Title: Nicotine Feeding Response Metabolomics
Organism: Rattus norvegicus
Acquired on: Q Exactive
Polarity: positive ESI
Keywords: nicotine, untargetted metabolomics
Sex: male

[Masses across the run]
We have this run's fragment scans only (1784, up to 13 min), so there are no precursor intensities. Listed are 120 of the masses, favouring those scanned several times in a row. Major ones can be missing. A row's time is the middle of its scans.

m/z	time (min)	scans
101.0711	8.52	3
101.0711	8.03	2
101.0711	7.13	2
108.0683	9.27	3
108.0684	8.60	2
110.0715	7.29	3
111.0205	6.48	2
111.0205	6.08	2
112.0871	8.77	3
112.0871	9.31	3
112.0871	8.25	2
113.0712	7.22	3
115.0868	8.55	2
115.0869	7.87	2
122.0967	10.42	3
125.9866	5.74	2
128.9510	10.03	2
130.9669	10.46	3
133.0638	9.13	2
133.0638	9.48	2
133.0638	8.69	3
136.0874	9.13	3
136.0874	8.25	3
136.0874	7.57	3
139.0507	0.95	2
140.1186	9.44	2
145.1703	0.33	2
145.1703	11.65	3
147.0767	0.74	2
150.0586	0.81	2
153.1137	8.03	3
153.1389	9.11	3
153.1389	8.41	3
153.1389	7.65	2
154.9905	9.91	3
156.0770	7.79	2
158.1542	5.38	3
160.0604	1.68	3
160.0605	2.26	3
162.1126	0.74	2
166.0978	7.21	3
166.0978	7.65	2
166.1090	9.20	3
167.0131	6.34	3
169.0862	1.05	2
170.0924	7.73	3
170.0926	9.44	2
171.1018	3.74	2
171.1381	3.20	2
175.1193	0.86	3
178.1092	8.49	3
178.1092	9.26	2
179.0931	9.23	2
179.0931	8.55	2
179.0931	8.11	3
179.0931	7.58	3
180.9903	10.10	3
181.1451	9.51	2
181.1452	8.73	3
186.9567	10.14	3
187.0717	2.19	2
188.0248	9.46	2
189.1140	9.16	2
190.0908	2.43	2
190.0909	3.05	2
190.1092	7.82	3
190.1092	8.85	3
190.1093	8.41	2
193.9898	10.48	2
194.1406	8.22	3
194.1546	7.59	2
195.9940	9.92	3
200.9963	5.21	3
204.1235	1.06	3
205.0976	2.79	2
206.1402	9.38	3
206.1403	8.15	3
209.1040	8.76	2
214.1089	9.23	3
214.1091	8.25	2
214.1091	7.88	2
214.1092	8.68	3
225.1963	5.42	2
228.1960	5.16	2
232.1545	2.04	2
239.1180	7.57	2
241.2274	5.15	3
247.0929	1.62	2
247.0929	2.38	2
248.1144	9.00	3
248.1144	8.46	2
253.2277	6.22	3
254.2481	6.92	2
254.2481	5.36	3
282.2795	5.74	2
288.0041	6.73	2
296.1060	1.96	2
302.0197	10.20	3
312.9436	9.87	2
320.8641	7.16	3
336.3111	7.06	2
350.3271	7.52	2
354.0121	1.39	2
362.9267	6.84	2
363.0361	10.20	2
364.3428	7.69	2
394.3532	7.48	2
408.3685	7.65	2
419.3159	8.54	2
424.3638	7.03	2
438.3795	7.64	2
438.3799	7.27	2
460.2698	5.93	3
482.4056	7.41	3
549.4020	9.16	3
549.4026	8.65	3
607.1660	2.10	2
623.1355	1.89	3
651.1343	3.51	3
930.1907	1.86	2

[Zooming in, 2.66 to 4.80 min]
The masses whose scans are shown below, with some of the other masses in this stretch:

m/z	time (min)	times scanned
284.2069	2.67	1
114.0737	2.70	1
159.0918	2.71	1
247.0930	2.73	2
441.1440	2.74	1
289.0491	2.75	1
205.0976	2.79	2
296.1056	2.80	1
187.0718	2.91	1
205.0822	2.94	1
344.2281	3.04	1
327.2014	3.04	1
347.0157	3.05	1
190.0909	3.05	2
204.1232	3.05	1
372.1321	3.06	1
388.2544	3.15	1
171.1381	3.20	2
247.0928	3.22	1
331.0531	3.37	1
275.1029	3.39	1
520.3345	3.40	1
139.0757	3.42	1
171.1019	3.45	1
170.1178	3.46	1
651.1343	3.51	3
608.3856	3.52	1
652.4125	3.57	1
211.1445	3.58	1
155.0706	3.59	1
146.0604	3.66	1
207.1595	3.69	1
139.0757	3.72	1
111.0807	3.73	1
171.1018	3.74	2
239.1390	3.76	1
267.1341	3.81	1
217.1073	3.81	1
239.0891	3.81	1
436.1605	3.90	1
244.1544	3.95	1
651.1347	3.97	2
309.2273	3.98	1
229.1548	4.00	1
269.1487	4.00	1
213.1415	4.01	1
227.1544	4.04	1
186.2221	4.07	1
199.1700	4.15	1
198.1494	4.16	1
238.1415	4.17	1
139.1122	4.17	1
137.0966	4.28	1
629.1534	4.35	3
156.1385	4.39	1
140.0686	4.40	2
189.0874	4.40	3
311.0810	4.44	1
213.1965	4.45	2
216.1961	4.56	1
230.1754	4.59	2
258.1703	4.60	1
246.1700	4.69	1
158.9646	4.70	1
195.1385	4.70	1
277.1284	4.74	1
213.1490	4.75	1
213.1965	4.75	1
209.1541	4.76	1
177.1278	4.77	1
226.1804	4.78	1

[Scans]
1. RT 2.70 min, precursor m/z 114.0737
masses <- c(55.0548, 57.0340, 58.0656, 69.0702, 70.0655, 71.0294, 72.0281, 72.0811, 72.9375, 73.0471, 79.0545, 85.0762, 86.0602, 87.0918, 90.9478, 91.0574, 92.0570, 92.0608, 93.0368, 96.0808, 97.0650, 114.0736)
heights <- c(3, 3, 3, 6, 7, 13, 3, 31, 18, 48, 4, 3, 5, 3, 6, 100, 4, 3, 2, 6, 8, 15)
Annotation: No confident formula. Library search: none.

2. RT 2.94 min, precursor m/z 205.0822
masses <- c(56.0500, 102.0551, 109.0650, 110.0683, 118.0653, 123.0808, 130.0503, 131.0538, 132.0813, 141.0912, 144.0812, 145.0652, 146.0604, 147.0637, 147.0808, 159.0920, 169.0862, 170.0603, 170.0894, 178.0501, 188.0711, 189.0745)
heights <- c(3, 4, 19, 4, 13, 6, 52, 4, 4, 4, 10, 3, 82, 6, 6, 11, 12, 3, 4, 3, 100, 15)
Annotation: Best ion formula, uncertain: C7H13N2O5+. The call may need more than this one scan. Much of the strong signal is not assigned to this ion.

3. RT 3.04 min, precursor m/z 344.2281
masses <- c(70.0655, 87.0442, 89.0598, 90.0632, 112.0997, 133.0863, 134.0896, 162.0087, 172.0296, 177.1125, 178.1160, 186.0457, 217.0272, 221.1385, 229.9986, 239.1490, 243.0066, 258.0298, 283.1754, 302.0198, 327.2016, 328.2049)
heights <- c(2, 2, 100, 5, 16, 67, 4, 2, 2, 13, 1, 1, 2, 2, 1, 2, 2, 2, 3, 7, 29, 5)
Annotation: C14H30O8, seen as [M+NH4]+; assigned to heptaethylene glycol, OCCOCCOCCOCCOCCOCCOCCO. (p = 0.95).
Possible structures for C14H30O8 [M+NH4]+ (probability):
- heptaethylene glycol, OCCOCCOCCOCCOCCOCCOCCO 95%
- none of these 5%
Fragment ions:
- 89.0598 C4H9O2+ from *CCOCCO
- 133.0863 C6H13O3+ from *CCOCCOCCO
- 177.1125 C8H17O4+ from *CCOCCOCCOCCO
- 327.2016 C14H31O8+ (loss of NH3)

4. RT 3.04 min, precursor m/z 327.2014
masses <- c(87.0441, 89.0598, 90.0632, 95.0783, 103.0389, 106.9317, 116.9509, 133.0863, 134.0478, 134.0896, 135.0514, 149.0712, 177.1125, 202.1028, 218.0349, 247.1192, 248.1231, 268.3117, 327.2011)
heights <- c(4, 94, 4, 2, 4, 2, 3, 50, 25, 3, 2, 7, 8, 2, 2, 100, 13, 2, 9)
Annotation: Comes out with scan 3, and the two masses fit one molecule, C14H30O8, as [M+NH4]+ there and [M+H]+ here. [M+H]+ of C14H30O8; best candidate, uncertain: heptaethylene glycol, OCCOCCOCCOCCOCCOCCOCCO. Another ion of the same compound would help confirm this. (p = 0.56).
Fragment ions:
- 87.0441 C4H7O2+
- 89.0598 C4H9O2+
- 133.0863 C6H13O3+
- 177.1125 C8H17O4+
- 247.1192 C11H19O6+
- 327.2011 C14H31O8+ precursor

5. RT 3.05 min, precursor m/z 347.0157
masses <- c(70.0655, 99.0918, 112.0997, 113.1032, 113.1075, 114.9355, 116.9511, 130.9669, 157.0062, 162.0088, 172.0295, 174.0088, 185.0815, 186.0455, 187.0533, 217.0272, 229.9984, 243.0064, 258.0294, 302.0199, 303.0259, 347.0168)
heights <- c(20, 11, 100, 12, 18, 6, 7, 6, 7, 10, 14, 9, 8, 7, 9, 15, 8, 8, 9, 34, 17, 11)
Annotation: Probably not a sample metabolite as such: iron adduct ion, FeC7H17NO11+. (p = 0.68)

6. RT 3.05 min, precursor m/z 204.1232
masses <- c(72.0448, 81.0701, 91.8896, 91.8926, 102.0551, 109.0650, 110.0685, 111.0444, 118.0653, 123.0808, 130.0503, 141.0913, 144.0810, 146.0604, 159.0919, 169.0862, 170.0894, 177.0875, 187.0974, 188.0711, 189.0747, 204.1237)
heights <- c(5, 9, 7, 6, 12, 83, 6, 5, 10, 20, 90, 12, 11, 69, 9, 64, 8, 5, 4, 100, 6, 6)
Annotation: Ion formula C9H18NO4+; adduct and structure open. (p = 0.98).
Fragment ions:
- 72.0448 C3H6NO+
- 81.0701 C6H9+
- 102.0551 C4H8NO2+
- 109.0650 C7H9O+
- 111.0444 C6H7O2+
- 118.0653 C8H8N+
- 123.0808 C8H11O+
- 130.0503 C5H8NO3+ (loss of C4H10O)
- 141.0913 C8H13O2+ (loss of CH5NO2)
- 169.0862 C9H13O3+ (loss of H2O + NH3)
- 187.0974 C9H15O4+ (loss of NH3)
- 204.1237 C9H18NO4+ precursor

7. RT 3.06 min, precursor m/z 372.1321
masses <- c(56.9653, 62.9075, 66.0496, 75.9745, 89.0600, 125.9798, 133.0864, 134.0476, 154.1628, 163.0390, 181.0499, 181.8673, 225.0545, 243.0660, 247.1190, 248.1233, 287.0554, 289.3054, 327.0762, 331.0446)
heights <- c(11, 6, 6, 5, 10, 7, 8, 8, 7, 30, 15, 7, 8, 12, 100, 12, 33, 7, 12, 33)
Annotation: Low-mass fragments fit 133.0864 C6H13O3+, 89.0600 C4H9O2+. No confident formula. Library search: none.

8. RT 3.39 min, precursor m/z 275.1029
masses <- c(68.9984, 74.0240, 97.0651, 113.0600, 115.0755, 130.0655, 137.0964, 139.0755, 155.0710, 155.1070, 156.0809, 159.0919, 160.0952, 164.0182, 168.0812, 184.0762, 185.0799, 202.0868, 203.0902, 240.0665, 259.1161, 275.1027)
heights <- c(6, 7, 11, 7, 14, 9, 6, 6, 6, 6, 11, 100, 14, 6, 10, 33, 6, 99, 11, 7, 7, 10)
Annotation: Ranked ion formulas (unconfirmed): C14H15N2O4+ 0.62. Top candidate: [M+H]+ of C14H14N2O4. Under C14H15N2O4+: fragment formulas: 240.0665 C14H10NO3+, 202.0868 C12H12NO2+, 184.0762 C12H10NO+, 168.0812 C12H10N+, 159.0919 C10H11N2+, 156.0809 C11H10N+, 155.0710 C8H11O3+, 139.0755 C8H11O2+, 130.0655 C9H8N+, 115.0755 C6H11O2+, 113.0600 C6H9O2+, 97.0651 C6H9O+, 74.0240 C2H4NO2+. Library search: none.

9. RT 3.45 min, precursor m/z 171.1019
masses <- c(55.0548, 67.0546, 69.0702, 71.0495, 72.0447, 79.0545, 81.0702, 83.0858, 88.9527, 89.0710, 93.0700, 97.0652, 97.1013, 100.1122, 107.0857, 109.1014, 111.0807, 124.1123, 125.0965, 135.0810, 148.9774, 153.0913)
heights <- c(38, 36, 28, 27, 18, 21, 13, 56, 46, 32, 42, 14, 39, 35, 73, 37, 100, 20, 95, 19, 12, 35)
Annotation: Ion C9H15O3+, likely [M+H]+ of C9H14O3; structure open. (p = 0.90).
Possible structures for C9H14O3 [M+H]+ (probability):
- 4-hydroxybut-2-enyl 2-methylbut-2-enoate, CC=C(C)C(=O)OCC=CCO 18%
- [(Z)-hex-2-enyl] 2-oxopropanoate, CCCC=CCOC(=O)C(C)=O 4%
- none of these 78%
Fragment ions:
- 55.0548 C4H7+
- 67.0546 C5H7+
- 69.0702 C5H9+
- 71.0495 C4H7O+
- 79.0545 C6H7+ (loss of C3H8O3)
- 81.0702 C6H9+ (loss of C3H6O3)
- 83.0858 C6H11+ (loss of C3H4O3)
- 93.0700 C7H9+ (loss of C2H6O3)
- 97.0652 C6H9O+ (loss of C3H6O2)
- 97.1013 C7H13+ (loss of C2H2O3)
- 107.0857 C8H11+ (loss of CH2O2 + H2O)
- 109.1014 C8H13+ (loss of CH2O3)
- 111.0807 C7H11O+ (loss of C2H4O2)
- 125.0965 C8H13O+ (loss of CH2O2)
- 135.0810 C9H11O+ (loss of 2 H2O)
- 153.0913 C9H13O2+ (loss of H2O)

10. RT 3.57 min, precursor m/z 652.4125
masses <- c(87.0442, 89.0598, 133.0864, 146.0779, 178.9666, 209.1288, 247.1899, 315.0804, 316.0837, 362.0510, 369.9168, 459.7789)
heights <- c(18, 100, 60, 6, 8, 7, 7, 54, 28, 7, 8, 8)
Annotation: [M+NH4]+ of C28H58O15, probably HO-PEG14-OH, OCCOCCOCCOCCOCCOCCOCCOCCOCCOCCOCCOCCOCCOCCO. (p = 0.77).
Possible structures for C28H58O15 [M+NH4]+ (probability):
- HO-PEG14-OH, OCCOCCOCCOCCOCCOCCOCCOCCOCCOCCOCCOCCOCCOCCO 77%
- none of these 23%
Fragment ions:
- 87.0442 C4H7O2+
- 89.0598 C4H9O2+ from *CCOCCO
- 133.0864 C6H13O3+ from *CCOCCOCCO
- 247.1899 C13H27O4+

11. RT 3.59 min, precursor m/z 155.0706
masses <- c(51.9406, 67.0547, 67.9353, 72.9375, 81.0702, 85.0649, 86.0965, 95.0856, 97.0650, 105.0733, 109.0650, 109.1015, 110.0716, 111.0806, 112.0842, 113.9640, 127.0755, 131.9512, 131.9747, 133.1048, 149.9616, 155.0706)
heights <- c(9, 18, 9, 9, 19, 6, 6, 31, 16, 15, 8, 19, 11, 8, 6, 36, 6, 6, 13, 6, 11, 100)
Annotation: Losses from the precursor: CO to 127.0755, CO2 to 111.0806, CH2O2 to 109.0650, C2H2O3 to 81.0702. Low-mass fragments fit 127.0755 C7H11O2+, 111.0806 C7H11O+, 110.0716 C5H8N3+, 109.0650 C7H9O+, 97.0650 C6H9O+, 95.0856 C7H11+, 85.0649 C5H9O+, 81.0702 C6H9+, 67.0547 C5H7+. Possible markers: 110.0716 (histidine immonium). No confident formula. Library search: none.

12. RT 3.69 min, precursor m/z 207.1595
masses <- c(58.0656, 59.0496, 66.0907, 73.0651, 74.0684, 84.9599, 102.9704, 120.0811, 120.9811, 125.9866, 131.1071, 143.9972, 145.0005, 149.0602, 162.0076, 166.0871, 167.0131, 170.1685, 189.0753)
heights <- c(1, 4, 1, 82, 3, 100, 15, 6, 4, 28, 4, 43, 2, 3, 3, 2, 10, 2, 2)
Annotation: Ion C10H23O4+, likely [M+H]+ of C10H22O4; structure open. Much of the strong signal is not assigned to this ion.

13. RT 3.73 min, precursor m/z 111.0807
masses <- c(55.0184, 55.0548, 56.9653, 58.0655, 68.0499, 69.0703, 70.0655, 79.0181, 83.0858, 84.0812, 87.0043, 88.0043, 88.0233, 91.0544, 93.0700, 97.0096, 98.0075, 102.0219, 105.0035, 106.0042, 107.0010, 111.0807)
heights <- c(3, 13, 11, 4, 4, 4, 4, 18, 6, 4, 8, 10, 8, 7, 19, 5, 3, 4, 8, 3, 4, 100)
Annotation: Losses from the precursor: H2O to 93.0700, CO to 83.0858, C2H2O to 69.0703, C4H8 to 55.0184. Low-mass fragments fit 93.0700 C7H9+, 83.0858 C6H11+, 70.0655 C4H8N+, 69.0703 C5H9+, 68.0499 C4H6N+, 55.0548 C4H7+, 55.0184 C3H3O+. Possible markers: 70.0655 (proline immonium). No confident formula. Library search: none.

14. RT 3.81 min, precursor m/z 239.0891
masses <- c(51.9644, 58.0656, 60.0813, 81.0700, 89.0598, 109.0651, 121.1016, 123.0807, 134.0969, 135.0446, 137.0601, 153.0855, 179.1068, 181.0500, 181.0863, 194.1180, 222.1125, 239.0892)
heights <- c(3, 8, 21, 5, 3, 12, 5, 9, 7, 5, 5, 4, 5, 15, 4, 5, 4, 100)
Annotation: Best ion formula, uncertain: C10H16NaO5+. Another ion of the same compound would help confirm this.

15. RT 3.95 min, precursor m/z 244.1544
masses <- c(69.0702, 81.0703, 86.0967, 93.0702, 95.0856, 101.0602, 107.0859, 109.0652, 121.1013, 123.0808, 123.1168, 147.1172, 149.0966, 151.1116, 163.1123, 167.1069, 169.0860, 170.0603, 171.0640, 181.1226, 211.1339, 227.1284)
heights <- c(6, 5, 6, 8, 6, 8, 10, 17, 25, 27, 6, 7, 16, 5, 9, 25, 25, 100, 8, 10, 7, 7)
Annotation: Ion C12H22NO4+, likely [M+NH4]+ of C12H18O4; structure open. (p = 0.82).
Fragment ions:
- 69.0702 C5H9+
- 81.0703 C6H9+
- 93.0702 C7H9+
- 95.0856 C7H11+
- 101.0602 C5H9O2+
- 107.0859 C8H11+
- 109.0652 C7H9O+
- 121.1013 C9H13+
- 123.0808 C8H11O+
- 123.1168 C9H15+
- 147.1172 C11H15+
- 149.0966 C10H13O+
- 151.1116 C10H15O+ (loss of C2H7NO3)
- 163.1123 C11H15O+
- 167.1069 C10H15O2+ (loss of C2H7NO2)
- 169.0860 C9H13O3+ (loss of C3H9NO)
- 181.1226 C11H17O2+ (loss of CH5NO2)
- 227.1284 C12H19O4+ (loss of NH3)

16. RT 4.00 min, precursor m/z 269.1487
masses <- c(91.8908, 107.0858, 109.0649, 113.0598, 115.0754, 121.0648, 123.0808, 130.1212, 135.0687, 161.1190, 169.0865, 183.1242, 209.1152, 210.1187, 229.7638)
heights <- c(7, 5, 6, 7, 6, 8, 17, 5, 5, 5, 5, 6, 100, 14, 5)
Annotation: Low-mass fragments fit 169.0865 C9H13O3+, 123.0808 C8H11O+, 121.0648 C8H9O+, 115.0754 C6H11O2+, 113.0598 C6H9O2+, 109.0649 C7H9O+. No confident formula. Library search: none.

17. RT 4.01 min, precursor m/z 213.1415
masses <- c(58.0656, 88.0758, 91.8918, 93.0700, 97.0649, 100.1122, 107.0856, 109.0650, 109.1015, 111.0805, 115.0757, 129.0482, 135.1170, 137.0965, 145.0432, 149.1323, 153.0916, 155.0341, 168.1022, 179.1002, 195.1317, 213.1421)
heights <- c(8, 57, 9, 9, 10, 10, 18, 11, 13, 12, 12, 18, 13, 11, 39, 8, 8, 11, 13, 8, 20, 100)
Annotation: Losses from the precursor: H2O to 195.1317. Low-mass fragments fit 149.1323 C11H17+, 135.1170 C10H15+, 109.1015 C8H13+, 107.0856 C8H11+, 100.1122 C6H14N+, 93.0700 C7H9+, 58.0656 C3H8N+. No confident formula. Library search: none.

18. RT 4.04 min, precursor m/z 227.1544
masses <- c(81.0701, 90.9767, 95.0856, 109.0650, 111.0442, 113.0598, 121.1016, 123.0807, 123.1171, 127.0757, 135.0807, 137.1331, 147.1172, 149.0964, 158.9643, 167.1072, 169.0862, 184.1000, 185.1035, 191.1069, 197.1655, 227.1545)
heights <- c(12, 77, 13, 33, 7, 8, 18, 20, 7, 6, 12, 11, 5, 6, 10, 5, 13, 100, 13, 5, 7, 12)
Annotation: [M+H]+ of C15H18N2; best candidate, uncertain: N-Isopropyl-N-phenyl-p-phenylenediamine, CC(C)Nc1ccc(Nc2ccccc2)cc1. Much of the strong signal is not assigned to this ion.

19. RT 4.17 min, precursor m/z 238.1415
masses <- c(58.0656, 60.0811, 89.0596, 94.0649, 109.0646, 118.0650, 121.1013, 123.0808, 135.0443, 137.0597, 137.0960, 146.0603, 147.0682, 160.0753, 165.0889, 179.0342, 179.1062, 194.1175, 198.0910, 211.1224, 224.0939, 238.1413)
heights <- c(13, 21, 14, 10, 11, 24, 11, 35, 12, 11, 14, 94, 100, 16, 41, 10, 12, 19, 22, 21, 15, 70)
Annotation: Ion formula C11H21NNaO3+; adduct and structure open. Another ion of the same compound would help confirm this.

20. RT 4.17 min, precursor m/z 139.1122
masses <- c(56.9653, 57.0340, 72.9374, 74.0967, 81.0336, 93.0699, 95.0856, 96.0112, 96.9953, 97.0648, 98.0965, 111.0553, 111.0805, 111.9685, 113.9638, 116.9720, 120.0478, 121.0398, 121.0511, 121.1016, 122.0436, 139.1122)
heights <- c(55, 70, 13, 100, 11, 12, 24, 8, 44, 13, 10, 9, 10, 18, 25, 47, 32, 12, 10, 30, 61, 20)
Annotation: Ion formula C9H15O+; adduct and structure open. Possibly formed in the source. Much of the strong signal is not assigned to this ion.

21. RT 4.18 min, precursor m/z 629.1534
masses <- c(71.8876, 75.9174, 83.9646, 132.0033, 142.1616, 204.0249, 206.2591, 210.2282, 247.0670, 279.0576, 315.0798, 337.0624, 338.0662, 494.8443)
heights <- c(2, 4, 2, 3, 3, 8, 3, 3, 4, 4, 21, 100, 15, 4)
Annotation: Ranked ion formulas (unconfirmed): C27H33O15S+ 0.11. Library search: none.

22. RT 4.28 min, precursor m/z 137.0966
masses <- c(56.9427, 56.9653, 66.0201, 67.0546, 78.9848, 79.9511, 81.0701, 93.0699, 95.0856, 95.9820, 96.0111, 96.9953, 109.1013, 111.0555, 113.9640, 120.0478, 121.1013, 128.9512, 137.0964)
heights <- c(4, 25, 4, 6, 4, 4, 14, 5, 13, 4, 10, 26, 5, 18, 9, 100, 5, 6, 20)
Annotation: Ion C9H13O+, likely [M+H]+ of C9H12O; structure open. Much of the strong signal is not assigned to this ion.

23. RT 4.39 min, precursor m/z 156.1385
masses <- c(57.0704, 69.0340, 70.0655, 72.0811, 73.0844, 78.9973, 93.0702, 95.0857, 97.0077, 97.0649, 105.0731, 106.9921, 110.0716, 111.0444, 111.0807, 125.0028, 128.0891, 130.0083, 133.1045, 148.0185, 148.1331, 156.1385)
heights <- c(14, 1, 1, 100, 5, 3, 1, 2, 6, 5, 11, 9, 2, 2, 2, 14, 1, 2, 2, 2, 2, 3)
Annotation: Ion C9H18NO+, likely [M+H]+ of C9H17NO; structure open. (p = 0.85).
Fragment ions:
- 57.0704 C4H9+ (loss of C5H9NO)
- 72.0811 C4H10N+ (loss of C5H8O)
- 97.0649 C6H9O+ (loss of C3H9N)
- 156.1385 C9H18NO+ precursor

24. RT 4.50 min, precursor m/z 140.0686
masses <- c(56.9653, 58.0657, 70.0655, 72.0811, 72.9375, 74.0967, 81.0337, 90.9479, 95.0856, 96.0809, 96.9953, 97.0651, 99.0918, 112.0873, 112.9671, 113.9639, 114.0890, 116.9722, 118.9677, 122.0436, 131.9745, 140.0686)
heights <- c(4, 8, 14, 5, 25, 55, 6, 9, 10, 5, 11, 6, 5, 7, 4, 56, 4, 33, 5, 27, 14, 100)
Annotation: Low-mass fragments fit 72.0811 C4H10N+, 70.0655 C4H8N+, 58.0657 C3H8N+. Possible markers: 70.0655 (proline immonium). No confident formula. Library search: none.

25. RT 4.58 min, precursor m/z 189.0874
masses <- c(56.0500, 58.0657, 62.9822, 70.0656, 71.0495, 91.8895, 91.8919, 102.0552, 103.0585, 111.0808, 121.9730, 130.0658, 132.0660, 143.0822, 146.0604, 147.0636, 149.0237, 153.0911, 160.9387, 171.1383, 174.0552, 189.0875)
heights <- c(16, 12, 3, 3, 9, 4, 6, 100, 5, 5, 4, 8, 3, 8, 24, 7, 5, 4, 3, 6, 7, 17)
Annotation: Ion formula C7H13N2O4+; adduct and structure open. (p = 0.97). Likely class: Carboxylic acids and derivatives. A better scan would help confirm this.
Fragment ions:
- 56.0500 C3H6N+
- 58.0657 C3H8N+
- 71.0495 C4H7O+
- 102.0552 C4H8NO2+ (loss of C3H5NO2)
- 143.0822 C6H11N2O2+ (loss of CH2O2)
- 189.0875 C7H13N2O4+ precursor

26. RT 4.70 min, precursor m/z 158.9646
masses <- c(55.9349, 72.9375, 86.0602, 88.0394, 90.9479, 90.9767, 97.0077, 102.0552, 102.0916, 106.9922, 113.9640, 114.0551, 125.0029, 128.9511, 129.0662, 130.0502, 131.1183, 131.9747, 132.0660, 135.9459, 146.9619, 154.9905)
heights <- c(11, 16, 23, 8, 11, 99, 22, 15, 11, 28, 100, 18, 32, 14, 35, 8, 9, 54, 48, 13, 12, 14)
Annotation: Reads as salt cluster ion. (p = 0.80)

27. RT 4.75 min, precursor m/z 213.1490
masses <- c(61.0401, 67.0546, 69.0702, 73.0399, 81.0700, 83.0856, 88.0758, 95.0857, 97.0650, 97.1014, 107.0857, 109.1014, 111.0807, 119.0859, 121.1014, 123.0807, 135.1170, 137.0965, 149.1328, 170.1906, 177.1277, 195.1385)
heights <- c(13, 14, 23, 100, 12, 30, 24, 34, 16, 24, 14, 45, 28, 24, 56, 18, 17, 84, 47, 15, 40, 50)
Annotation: Ion C12H21O3+, likely [M+H]+ of C12H20O3; structure open. (p = 0.96).
Fragment ions:
- 67.0546 C5H7+
- 69.0702 C5H9+
- 81.0700 C6H9+
- 83.0856 C6H11+
- 95.0857 C7H11+
- 97.0650 C6H9O+
- 97.1014 C7H13+
- 107.0857 C8H11+
- 109.1014 C8H13+
- 111.0807 C7H11O+
- 119.0859 C9H11+
- 121.1014 C9H13+ (loss of C3H8O3)
- 123.0807 C8H11O+ (loss of C4H10O2)
- 135.1170 C10H15+ (loss of C2H6O3)
- 137.0965 C9H13O+ (loss of C3H8O2)
- 149.1328 C11H17+ (loss of CH2O2 + H2O)
- 177.1277 C12H17O+ (loss of 2 H2O)
- 195.1385 C12H19O2+ (loss of H2O)

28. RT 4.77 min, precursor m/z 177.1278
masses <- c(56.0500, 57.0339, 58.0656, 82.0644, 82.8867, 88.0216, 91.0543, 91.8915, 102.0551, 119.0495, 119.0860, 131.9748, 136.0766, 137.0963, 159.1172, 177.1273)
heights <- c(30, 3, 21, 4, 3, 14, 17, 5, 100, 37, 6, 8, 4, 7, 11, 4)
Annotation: Best ion formula, uncertain: C12H17O+. Much of the strong signal is not assigned to this ion.

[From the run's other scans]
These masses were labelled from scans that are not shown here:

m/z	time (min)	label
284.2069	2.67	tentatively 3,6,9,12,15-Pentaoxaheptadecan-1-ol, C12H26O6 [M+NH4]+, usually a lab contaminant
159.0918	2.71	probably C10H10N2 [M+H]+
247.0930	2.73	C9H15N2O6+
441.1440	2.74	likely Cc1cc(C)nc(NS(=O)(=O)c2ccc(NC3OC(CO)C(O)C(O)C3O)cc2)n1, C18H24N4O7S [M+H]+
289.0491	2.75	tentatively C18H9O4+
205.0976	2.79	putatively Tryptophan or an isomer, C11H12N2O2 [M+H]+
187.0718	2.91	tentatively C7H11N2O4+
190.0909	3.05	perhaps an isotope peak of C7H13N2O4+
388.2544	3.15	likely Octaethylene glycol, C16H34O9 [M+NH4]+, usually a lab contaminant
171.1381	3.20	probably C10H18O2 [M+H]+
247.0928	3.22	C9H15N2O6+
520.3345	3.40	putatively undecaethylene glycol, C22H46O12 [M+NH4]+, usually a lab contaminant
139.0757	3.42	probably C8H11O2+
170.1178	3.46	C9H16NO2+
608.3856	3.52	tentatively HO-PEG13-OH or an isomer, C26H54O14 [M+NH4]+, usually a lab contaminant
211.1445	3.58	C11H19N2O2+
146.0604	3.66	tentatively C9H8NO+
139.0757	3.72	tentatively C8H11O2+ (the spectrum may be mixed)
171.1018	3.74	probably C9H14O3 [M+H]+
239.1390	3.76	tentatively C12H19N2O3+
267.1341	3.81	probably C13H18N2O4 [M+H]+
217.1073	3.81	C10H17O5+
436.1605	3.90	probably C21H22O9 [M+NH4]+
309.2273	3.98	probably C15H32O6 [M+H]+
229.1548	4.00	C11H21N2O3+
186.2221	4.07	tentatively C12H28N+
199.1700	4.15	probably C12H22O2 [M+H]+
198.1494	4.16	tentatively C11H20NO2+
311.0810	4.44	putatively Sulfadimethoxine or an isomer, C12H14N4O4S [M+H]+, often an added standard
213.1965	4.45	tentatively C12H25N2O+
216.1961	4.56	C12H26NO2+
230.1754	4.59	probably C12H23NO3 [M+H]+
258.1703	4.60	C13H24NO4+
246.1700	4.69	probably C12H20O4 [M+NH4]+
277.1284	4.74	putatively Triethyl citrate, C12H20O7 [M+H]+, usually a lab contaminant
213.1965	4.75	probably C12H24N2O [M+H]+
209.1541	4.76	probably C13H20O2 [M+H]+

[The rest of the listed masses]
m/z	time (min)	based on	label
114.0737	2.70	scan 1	unlabelled
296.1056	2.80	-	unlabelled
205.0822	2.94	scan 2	tentatively C7H13N2O5+ (the spectrum may be mixed)
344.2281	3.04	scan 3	heptaethylene glycol, C14H30O8 [M+NH4]+, usually a lab contaminant
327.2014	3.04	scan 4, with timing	probably [M+H]+ of the molecule that gives 344.2281 (heptaethylene glycol), usually a lab contaminant
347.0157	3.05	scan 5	probably an iron adduct ion
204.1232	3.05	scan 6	C9H18NO4+
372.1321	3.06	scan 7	unlabelled
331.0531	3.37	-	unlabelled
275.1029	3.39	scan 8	unlabelled
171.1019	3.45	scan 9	probably C9H14O3 [M+H]+
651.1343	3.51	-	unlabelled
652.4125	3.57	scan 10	likely HO-PEG14-OH, C28H58O15 [M+NH4]+, usually a lab contaminant
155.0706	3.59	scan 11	unlabelled
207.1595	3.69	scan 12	probably C10H22O4 [M+H]+ (the spectrum may be mixed)
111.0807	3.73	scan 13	unlabelled
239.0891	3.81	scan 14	tentatively C10H16NaO5+
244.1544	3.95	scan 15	probably C12H18O4 [M+NH4]+
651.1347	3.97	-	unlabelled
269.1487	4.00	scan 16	unlabelled
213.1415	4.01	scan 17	unlabelled
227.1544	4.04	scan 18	tentatively N-Isopropyl-N-phenyl-p-phenylenediamine, C15H18N2 [M+H]+ (the spectrum may be mixed), usually a lab contaminant
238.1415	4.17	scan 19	probably C11H21NNaO3+
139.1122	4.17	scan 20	probably C9H15O+ (the spectrum may be mixed)
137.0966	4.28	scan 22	probably C9H12O [M+H]+ (the spectrum may be mixed)
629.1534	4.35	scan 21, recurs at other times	unlabelled (perhaps background, or a peak's tail)
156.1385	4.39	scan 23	probably C9H17NO [M+H]+
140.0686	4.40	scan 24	unlabelled
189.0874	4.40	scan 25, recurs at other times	probably C7H13N2O4+ (perhaps background, or a peak's tail)
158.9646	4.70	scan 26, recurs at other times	probably a salt cluster ion (perhaps background, or a peak's tail)
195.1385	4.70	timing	probably [M+H-H2O]+ of the molecule that gives 213.1490 (C12H20O3)
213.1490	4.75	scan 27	probably C12H20O3 [M+H]+
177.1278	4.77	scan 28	tentatively C12H17O+ (the spectrum may be mixed)
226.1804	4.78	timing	probably [M+NH4]+ of the molecule that gives 209.1541 (C13H20O2)

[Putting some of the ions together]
- At 3.04 min, 2 masses probably come from one molecule, heptaethylene glycol (C14H30O8), usually a lab contaminant: 344.2281 [M+NH4]+ and 327.2014 [M+H]+.
- At 4.75 min, 2 masses probably come from one molecule, C12H20O3: 213.1490 [M+H]+ and 195.1385 [M+H-H2O]+.
- At 4.76 min, 2 masses probably come from one molecule, C13H20O2: 209.1541 [M+H]+ and 226.1804 [M+NH4]+.